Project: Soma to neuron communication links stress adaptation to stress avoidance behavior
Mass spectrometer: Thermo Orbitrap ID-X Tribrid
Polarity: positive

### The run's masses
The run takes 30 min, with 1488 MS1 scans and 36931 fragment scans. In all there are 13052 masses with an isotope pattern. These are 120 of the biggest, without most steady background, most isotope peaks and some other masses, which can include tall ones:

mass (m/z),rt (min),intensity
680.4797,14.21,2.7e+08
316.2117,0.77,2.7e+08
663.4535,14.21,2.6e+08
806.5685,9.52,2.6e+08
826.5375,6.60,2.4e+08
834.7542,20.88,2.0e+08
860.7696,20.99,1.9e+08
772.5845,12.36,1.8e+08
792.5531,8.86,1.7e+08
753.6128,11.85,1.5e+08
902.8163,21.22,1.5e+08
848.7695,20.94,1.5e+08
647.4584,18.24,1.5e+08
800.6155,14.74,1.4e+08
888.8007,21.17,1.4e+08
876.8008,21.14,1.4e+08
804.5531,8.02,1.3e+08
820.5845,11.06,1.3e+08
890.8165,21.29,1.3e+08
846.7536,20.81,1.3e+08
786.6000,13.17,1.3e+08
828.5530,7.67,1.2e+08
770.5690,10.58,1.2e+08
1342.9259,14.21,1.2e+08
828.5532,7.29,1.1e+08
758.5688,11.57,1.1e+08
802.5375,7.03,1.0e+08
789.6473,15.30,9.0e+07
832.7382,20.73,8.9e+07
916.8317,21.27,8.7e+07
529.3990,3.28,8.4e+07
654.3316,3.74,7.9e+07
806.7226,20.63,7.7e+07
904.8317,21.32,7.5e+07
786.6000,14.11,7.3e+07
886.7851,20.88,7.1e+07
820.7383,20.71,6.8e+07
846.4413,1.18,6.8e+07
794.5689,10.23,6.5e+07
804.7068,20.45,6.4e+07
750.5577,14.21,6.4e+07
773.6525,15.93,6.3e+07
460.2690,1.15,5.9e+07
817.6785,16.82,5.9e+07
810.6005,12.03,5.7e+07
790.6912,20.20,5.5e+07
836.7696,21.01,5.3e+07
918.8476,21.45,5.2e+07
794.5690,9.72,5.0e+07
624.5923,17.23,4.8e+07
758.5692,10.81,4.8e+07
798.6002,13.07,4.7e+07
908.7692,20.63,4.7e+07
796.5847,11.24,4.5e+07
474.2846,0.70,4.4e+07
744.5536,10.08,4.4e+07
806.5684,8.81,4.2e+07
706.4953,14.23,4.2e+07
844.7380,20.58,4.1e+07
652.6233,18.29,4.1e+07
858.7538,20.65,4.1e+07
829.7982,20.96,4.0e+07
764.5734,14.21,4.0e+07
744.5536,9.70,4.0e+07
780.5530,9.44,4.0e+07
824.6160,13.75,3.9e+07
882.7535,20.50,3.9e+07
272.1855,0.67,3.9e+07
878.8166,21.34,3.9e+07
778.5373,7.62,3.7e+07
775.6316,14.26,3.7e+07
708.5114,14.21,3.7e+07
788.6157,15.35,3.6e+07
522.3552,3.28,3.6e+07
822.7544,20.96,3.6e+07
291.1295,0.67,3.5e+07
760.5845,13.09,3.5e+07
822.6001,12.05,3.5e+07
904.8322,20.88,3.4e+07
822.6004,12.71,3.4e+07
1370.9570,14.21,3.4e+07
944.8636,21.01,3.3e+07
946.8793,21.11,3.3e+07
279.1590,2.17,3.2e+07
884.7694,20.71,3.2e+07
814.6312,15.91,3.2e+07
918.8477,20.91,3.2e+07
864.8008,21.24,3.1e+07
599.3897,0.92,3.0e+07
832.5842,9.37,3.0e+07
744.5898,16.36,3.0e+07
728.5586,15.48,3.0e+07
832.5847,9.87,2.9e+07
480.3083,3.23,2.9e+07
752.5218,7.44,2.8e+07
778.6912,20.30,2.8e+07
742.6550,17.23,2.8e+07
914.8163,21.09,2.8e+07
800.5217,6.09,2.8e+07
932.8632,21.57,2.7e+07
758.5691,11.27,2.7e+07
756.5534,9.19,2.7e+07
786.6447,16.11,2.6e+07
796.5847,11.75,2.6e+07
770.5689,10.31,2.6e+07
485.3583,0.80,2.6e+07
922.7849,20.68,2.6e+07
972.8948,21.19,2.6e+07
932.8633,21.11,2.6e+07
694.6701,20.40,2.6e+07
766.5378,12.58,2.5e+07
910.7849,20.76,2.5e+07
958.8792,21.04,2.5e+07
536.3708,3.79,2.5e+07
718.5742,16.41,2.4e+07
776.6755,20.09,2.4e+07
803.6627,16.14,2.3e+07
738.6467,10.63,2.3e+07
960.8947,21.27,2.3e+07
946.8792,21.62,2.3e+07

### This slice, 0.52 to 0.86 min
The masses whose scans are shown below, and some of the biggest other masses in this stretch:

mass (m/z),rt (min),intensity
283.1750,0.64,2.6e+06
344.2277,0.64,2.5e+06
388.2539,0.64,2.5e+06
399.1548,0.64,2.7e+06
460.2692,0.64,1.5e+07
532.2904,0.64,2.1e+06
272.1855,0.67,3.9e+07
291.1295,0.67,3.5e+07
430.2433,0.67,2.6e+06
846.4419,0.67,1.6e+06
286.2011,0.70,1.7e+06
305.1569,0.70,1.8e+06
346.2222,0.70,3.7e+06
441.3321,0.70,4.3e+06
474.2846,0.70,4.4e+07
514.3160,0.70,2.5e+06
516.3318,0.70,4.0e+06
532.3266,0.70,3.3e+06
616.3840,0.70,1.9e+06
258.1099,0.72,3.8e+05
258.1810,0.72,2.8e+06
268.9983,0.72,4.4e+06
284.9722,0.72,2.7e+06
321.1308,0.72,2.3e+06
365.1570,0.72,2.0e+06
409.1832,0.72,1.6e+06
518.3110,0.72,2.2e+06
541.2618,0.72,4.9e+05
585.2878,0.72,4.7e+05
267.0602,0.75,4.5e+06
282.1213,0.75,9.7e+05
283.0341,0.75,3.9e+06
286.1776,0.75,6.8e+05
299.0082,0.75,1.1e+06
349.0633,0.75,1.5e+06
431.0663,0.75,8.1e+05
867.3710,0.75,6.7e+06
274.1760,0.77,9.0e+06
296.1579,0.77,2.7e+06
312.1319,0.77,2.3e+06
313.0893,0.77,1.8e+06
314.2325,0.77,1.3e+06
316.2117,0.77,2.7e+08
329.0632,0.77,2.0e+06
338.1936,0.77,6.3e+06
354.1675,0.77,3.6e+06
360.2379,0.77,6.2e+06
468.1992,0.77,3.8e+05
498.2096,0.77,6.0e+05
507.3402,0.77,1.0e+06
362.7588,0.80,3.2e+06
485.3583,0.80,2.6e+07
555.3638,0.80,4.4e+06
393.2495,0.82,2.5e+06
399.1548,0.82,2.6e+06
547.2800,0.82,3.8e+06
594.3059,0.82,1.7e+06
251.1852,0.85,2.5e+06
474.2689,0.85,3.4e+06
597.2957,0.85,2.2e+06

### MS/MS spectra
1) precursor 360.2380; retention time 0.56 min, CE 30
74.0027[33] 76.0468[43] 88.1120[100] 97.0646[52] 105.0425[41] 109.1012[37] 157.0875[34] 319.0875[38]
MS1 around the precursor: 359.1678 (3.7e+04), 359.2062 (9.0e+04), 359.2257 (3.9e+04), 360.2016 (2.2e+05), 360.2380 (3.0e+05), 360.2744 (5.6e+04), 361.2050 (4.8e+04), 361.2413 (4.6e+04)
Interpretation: Composition C18H34NO6+; not identified further. This scan alone may not settle the call. The spectrum may be mixed.
Peak assignments:
  88.1120 = C5H14N+
  97.0646 = C6H9O+
  109.1012 = C8H13+
  157.0875 = C11H11N+•

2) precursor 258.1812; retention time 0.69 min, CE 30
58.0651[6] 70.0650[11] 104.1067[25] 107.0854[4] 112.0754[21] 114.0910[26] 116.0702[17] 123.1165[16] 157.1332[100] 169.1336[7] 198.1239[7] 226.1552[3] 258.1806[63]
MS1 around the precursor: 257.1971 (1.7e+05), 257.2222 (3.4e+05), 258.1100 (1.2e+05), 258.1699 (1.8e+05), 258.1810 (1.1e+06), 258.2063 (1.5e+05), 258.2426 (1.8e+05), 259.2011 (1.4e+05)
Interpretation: Best ion formula, uncertain: C12H24N3O3+.
Peak assignments:
  58.0651 = C3H8N+
  70.0650 = C4H8N+ loss of C8H16N2O3
  104.1067 = C5H14NO+ loss of C7H10N2O2
  107.0854 = C8H11+ loss of C4H13N3O3
  112.0754 = C6H10NO+ loss of C6H14N2O2
  114.0910 = C6H12NO+ loss of C6H12N2O2
  116.0702 = C5H10NO2+ loss of C7H14N2O
  123.1165 = C9H15+ loss of C3H9N3O3
  157.1332 = C8H17N2O+ loss of C4H7NO2
  169.1336 = C9H17N2O+ loss of C3H7NO2
  198.1239 = C9H16N3O2+ loss of C3H8O
  258.1806 = C12H24N3O3+ (precursor)

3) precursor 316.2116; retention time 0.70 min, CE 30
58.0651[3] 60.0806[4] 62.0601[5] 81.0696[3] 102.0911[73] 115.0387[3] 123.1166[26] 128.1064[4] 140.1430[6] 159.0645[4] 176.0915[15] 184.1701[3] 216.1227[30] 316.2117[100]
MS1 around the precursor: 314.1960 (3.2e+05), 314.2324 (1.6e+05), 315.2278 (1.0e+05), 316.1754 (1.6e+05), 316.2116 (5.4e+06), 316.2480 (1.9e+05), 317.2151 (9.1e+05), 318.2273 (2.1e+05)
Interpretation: Tentatively COC(=O)CCC(=O)OCCN1C(C)(C)CC(O)CC1(C)C (C16H29NO5, [M+H]+). Class: Fatty Acyls.
Possible structures for C16H29NO5 [M+H]+ (probability):
  COC(=O)CCC(=O)OCCN1C(C)(C)CC(O)CC1(C)C 60%
  C=C(CC(=O)OC)OOCCN1C(C)(C)CC(O)CC1(C)C 7%
  COC(=O)CCC(=O)OCCN1C(C)(C)CCC(O)C1(C)C 5%
  not listed 28%
Peak assignments:
  58.0651 = C3H8N+
  60.0806 = C3H10N+
  62.0601 = C2H8NO+
  102.0911 = C5H12NO+
  115.0387 = C5H7O3+
  123.1166 = C9H15+ loss of C7H15NO5
  128.1064 = C7H14NO+ loss of C9H16O4
  140.1430 = C9H18N+ loss of C7H12O5
  159.0645 = C7H11O4+ loss of C9H19NO
  176.0915 = C7H14NO4+ loss of C9H16O
  216.1227 = C10H18NO4+ loss of C6H12O
  316.2117 = C16H30NO5+ (precursor)

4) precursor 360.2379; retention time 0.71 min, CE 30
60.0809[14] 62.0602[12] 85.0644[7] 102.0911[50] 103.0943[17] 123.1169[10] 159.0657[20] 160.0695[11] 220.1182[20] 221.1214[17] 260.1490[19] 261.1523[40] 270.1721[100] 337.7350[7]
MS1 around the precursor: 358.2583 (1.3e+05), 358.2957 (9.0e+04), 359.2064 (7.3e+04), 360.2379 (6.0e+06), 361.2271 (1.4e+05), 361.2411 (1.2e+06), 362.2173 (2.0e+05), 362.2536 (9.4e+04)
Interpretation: Composition C18H34NO6+; not identified further. This scan alone may not settle the call.

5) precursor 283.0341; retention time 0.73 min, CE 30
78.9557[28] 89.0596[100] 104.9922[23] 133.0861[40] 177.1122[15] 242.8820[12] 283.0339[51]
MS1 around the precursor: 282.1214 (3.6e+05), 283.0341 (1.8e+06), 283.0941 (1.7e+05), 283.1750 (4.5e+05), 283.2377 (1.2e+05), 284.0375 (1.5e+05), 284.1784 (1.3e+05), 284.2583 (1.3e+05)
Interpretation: By mass alone: 89.0596 C4H9O2+. Possible markers: 89.0596 (polyethylene glycol unit). No formula scored well. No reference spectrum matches.

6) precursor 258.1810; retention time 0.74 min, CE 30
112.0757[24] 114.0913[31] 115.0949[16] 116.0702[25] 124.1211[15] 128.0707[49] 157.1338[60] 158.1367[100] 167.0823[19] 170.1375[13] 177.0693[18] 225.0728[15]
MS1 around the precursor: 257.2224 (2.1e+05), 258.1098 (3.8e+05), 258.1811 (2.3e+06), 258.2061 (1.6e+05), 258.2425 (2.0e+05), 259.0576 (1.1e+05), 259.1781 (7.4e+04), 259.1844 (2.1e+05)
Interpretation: Best ion formula, uncertain: C12H24N3O3+. This scan alone may not settle the call.

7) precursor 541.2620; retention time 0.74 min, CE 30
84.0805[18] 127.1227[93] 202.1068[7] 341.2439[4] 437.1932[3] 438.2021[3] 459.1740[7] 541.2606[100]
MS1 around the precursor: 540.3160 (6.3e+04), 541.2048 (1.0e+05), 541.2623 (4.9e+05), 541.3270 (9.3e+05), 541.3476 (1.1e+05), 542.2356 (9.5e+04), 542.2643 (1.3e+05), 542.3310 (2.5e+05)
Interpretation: By mass alone: 127.1227 C7H15N2+, 84.0805 C5H10N+. Possible markers: 84.0805 (lysine or pipecolate immonium). No formula scored well. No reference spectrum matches. The spectrum may be mixed.

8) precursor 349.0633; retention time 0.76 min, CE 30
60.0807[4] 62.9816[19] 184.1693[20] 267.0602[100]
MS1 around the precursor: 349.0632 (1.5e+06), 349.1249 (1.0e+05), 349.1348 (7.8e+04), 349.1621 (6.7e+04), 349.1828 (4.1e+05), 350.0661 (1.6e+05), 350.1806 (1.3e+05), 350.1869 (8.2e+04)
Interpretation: Ranked ion formulas (unconfirmed): C13H14N2NaO8+ 0.08. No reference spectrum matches.

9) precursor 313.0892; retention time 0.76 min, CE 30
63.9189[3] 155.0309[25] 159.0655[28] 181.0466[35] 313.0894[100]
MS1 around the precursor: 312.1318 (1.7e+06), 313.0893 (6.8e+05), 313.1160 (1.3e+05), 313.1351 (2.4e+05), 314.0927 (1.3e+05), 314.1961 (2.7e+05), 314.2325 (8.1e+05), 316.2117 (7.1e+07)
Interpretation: C12H18NaO8+; most likely C12H18O8 as [M+Na]+. No structure assigned.
Possible structures for C12H18O8 [M+Na]+ (probability):
  COC(=O)CCC(=O)OCCOC(=O)CCC(=O)OC 17%
  2-(2-acetyloxypropanoyloxy)ethyl 2-acetyloxypropanoate, CC(=O)OC(C)C(=O)OCCOC(=O)C(C)OC(C)=O 11%
  2,3-diacetyloxypropyl 2-acetyloxypropanoate, CC(=O)OCC(COC(=O)C(C)OC(C)=O)OC(C)=O 10%
  2-(3-acetyloxypropanoyloxy)ethyl 3-acetyloxypropanoate, CC(=O)OCCC(=O)OCCOC(=O)CCOC(C)=O 9%
  not listed 53%
Peak assignments:
  155.0309 = C5H8NaO4+ loss of C7H10O4
  159.0655 = C7H11O4+ loss of C5H7NaO4
  181.0466 = C7H10NaO4+ loss of C5H8O4
  313.0894 = C12H18NaO8+ (precursor)

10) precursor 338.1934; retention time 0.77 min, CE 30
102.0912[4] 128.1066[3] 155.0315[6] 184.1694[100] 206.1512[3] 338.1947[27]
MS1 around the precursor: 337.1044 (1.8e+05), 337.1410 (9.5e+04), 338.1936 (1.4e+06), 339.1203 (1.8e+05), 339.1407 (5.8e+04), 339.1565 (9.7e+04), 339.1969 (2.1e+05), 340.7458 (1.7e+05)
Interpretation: Appears at about the same time as scan 3, and together they fit one molecule, C16H29NO5, as [M+H]+ there and [M+Na]+ here. [M+Na]+ of C16H29NO5; a weak lead is COC(=O)CCC(=O)OCCN1C(C)(C)CC(O)CC1(C)C or something close to it. Another ion of the same compound would help confirm this.
Peak assignments:
  102.0912 = C5H12NO+
  155.0315 = C5H8NaO4+ loss of C11H21NO
  184.1694 = C11H22NO+ loss of C5H7NaO4
  338.1947 = C16H29NNaO5+ (precursor)

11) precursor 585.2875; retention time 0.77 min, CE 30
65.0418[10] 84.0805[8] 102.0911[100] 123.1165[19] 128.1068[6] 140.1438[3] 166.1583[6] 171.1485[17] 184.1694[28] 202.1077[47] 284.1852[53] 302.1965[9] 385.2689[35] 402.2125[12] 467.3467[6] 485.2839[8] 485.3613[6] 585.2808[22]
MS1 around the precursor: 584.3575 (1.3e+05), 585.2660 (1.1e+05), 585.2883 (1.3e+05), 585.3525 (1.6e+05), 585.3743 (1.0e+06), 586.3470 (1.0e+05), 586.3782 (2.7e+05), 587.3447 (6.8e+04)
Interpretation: Best ion formula, uncertain: C24H50KO13+. Another ion of the same compound would help confirm this. The spectrum may be mixed.

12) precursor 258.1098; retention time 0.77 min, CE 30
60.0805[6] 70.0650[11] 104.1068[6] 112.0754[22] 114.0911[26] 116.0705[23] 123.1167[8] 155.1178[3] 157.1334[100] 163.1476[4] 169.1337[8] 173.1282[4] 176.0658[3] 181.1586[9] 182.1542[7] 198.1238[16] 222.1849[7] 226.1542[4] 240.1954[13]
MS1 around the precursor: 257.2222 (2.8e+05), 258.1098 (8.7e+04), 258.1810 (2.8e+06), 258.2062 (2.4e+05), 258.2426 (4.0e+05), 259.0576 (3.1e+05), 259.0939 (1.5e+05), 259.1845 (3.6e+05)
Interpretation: By mass alone: 169.1337 C9H17N2O+, 123.1167 C9H15+, 116.0705 C5H10NO2+, 114.0911 C6H12NO+, 112.0754 C6H10NO+, 104.1068 C5H14NO+, 70.0650 C4H8N+, 60.0805 C3H10N+. No formula scored well. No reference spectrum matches. The spectrum may be mixed.

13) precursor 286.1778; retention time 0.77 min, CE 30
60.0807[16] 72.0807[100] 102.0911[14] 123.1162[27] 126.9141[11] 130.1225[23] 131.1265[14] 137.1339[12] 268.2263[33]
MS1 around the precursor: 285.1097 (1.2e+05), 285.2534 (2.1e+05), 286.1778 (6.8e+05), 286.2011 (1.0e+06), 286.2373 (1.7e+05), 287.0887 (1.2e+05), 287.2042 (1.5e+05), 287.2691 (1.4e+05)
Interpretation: Best ion formula, uncertain: C16H25NNaO2+. Another ion of the same compound would help confirm this. The spectrum may be mixed.
Peak assignments:
  60.0807 = C3H10N+
  72.0807 = C4H10N+
  102.0911 = C5H12NO+ loss of C11H13NaO
  123.1162 = C9H15+ loss of C7H10NNaO2
  130.1225 = C7H16NO+ loss of C9H9NaO

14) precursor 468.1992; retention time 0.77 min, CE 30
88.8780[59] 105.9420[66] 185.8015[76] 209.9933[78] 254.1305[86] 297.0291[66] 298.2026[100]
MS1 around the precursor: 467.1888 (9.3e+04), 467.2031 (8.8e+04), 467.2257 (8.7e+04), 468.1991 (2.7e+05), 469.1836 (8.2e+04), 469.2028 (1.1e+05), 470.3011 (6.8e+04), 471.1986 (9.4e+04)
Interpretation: Composition C21H35KNO8+; not identified further. Another ion of the same compound would help confirm this. Much of the strong signal is not assigned to this ion.

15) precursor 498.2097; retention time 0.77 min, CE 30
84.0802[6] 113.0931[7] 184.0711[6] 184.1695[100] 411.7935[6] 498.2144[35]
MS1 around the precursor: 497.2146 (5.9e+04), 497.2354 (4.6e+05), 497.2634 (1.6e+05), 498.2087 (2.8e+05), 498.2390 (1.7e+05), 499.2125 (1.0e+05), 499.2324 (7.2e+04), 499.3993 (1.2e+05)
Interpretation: By mass alone: 84.0802 C5H10N+. No formula scored well. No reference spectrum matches.

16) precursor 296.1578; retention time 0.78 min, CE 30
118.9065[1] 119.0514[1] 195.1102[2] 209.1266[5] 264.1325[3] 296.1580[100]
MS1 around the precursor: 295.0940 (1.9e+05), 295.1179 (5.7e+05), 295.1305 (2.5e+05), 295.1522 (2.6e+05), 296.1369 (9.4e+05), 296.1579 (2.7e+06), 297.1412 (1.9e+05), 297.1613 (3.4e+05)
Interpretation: Best ion formula, uncertain: C12H23N3NaO4+.
Peak assignments:
  195.1102 = C8H16N2NaO2+ loss of C4H7NO2
  209.1266 = C9H18N2NaO2+ loss of C3H5NO2
  296.1580 = C12H23N3NaO4+ (precursor)

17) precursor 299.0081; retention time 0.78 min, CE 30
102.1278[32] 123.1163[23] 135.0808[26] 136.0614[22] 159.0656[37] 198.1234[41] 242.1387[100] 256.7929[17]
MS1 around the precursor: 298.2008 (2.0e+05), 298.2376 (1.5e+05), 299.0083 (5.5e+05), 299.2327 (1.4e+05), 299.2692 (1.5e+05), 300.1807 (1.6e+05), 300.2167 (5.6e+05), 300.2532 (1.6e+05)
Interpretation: No formula scored well. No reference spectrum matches.

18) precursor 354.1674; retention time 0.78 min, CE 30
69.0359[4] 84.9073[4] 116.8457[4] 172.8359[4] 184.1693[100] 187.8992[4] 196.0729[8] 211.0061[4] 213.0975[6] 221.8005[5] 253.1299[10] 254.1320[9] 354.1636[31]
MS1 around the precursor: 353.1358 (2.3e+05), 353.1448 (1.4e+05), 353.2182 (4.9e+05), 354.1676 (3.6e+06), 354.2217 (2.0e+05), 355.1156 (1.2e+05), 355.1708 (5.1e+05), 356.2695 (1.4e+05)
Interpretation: Appears at about the same time as scan 3, and together they fit one molecule, C16H29NO5, as [M+H]+ there and [M+K]+ here. The ion is then C16H29KNO5+.
Peak assignments:
  184.1693 = C11H22NO+ loss of C5H7KO4
  196.0729 = C8H15KNO2+ loss of C8H14O3
  354.1636 = C16H29KNO5+ (precursor)

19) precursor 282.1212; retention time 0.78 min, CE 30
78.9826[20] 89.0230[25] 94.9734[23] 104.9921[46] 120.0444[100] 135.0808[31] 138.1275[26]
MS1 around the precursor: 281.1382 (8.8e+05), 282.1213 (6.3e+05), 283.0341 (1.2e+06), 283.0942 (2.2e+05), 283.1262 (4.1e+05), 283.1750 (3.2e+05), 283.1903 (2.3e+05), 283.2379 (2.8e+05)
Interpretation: By mass alone: 89.0230 C3H5O3+. No formula scored well. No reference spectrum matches.

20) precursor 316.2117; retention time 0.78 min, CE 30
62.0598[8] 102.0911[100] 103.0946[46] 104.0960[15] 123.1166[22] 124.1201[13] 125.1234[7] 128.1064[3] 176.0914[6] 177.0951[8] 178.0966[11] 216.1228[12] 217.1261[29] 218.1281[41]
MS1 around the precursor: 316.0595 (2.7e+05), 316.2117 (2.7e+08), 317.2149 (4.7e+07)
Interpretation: Best ion formula, uncertain: C16H30NO5+.

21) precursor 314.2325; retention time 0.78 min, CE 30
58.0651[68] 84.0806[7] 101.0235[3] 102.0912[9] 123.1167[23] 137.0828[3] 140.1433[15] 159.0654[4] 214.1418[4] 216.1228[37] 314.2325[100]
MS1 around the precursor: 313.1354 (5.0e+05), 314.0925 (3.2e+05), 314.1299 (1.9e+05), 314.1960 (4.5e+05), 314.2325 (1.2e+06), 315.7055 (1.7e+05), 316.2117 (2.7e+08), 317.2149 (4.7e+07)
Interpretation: Composition C17H32NO4+; not identified further.
Peak assignments:
  58.0651 = C3H8N+
  84.0806 = C5H10N+
  101.0235 = C4H5O3+
  102.0912 = C5H12NO+
  123.1167 = C9H15+ loss of C8H17NO4
  140.1433 = C9H18N+ loss of C8H14O4
  159.0654 = C7H11O4+ loss of C10H21N
  216.1228 = C10H18NO4+ loss of C7H14
  314.2325 = C17H32NO4+ (precursor)

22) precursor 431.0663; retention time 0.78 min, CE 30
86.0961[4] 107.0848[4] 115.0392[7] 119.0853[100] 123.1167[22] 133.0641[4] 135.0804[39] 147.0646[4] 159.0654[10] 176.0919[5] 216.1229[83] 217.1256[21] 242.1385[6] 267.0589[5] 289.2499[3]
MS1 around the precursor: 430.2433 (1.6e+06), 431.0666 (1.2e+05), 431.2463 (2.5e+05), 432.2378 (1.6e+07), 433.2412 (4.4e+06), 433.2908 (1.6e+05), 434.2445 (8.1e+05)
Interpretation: By mass alone: 135.0804 C9H11O+, 123.1167 C9H15+, 119.0853 C9H11+, 115.0392 C5H7O3+. No formula scored well. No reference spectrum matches. The spectrum may be mixed.

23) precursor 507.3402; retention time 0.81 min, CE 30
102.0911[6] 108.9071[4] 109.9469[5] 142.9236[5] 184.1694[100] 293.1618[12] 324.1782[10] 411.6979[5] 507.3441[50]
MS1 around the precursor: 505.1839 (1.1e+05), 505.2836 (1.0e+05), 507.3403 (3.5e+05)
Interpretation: C26H48N2NaO6+; most likely C26H48N2O6 as [M+Na]+. No structure assigned. Another ion of the same compound would help confirm this.
Peak assignments:
  102.0911 = C5H12NO+
  184.1694 = C11H22NO+
  324.1782 = C15H27NNaO5+ loss of C11H21NO
  507.3441 = C26H48N2NaO6+ (precursor)

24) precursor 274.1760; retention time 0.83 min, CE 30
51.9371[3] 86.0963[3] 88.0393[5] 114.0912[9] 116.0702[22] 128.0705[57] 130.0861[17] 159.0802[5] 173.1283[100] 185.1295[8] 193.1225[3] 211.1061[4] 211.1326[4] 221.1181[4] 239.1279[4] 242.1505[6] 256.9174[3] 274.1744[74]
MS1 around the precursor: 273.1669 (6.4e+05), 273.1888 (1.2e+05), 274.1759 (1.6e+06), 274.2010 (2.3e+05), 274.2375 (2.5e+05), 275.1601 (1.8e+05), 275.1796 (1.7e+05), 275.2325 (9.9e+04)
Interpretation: Comes out with scan 16, and together they fit one molecule, C12H23N3O4, as [M+Na]+ there and [M+H]+ here. That would make the ion C12H24N3O4+.
Peak assignments:
  88.0393 = C3H6NO2+ loss of C9H18N2O2
  114.0912 = C6H12NO+ loss of C6H12N2O3
  116.0702 = C5H10NO2+ loss of C7H14N2O2
  128.0705 = C6H10NO2+ loss of C6H14N2O2
  130.0861 = C6H12NO2+ loss of C6H12N2O2
  159.0802 = C11H11O+
  173.1283 = C8H17N2O2+ loss of C4H7NO2
  274.1744 = C12H24N3O4+ (precursor)

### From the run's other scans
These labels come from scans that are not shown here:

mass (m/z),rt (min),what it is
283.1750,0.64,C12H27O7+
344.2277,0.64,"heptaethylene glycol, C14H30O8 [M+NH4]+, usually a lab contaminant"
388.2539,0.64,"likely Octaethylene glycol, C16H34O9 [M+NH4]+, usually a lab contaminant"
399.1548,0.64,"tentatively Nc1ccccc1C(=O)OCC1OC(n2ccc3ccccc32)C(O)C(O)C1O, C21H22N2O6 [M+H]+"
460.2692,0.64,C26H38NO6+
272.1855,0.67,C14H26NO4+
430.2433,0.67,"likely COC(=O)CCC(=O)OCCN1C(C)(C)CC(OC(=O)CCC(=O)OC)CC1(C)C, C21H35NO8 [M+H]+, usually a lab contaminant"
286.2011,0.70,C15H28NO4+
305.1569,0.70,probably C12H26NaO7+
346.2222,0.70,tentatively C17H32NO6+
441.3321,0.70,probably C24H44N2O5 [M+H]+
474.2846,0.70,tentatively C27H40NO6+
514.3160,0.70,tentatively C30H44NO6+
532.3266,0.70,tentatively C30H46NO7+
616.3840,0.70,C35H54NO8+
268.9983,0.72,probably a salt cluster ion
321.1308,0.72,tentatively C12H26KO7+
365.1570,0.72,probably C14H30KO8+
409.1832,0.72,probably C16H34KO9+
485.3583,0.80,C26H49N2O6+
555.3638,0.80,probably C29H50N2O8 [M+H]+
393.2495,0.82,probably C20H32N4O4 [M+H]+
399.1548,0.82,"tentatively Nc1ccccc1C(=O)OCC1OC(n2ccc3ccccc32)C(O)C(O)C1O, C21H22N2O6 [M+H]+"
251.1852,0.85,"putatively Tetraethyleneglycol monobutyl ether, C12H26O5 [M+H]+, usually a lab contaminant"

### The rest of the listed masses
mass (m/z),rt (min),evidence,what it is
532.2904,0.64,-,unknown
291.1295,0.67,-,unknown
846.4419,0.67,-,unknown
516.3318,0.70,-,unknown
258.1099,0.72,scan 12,unknown
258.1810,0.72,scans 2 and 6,tentatively C12H24N3O3+
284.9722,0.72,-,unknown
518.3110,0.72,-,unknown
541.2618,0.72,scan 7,unknown
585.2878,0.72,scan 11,tentatively C24H50KO13+ (the spectrum may be mixed)
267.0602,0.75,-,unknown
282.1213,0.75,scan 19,unknown
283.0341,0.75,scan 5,unknown
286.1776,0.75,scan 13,tentatively C16H25NNaO2+ (the spectrum may be mixed)
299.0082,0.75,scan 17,unknown
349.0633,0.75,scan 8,unknown
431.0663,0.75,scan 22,unknown
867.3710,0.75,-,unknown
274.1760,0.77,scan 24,"tentatively C12H24N3O4+, which with 296.1579 and 312.1319 fits [M+H]+ of C12H23N3O4"
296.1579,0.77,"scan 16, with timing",probably [M+Na]+ of the molecule that gives 274.1760 (tentatively C12H23N3O4)
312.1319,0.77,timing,probably [M+K]+ of the molecule that gives 274.1760 (tentatively C12H23N3O4)
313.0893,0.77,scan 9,probably C12H18O8 [M+Na]+
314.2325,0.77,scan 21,C17H32NO4+
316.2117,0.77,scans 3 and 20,"tentatively COC(=O)CCC(=O)OCCN1C(C)(C)CC(O)CC1(C)C, C16H29NO5 [M+H]+, usually a lab contaminant"
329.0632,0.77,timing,probably [M+K]+ of the molecule that gives 313.0893 (C12H18O8)
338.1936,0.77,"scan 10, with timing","probably [M+Na]+ of the molecule that gives 316.2117 (tentatively COC(=O)CCC(=O)OCCN1C(C)(C)CC(O)CC1(C)C), usually a lab contaminant"
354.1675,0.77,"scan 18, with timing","probably [M+K]+ of the molecule that gives 316.2117 (tentatively COC(=O)CCC(=O)OCCN1C(C)(C)CC(O)CC1(C)C), usually a lab contaminant"
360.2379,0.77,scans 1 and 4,probably C18H34NO6+ (the spectrum may be mixed)
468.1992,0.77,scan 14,probably C21H35KNO8+ (the spectrum may be mixed)
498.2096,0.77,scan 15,unknown
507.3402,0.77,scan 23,probably C26H48N2O6 [M+Na]+
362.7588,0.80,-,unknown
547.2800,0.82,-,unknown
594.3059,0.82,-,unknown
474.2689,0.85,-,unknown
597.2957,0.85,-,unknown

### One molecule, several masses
- At 0.77 min, 3 masses probably come from one molecule, tentatively COC(=O)CCC(=O)OCCN1C(C)(C)CC(O)CC1(C)C (C16H29NO5), usually a lab contaminant: 316.2117 [M+H]+, 338.1936 [M+Na]+ and 354.1675 [M+K]+.
- At 0.77 min, 2 masses probably come from one molecule, C12H18O8: 313.0893 [M+Na]+ and 329.0632 [M+K]+.
- At 0.77 min, 3 masses probably come from one molecule, C12H23N3O4: 274.1760 [M+H]+, 296.1579 [M+Na]+ and 312.1319 [M+K]+.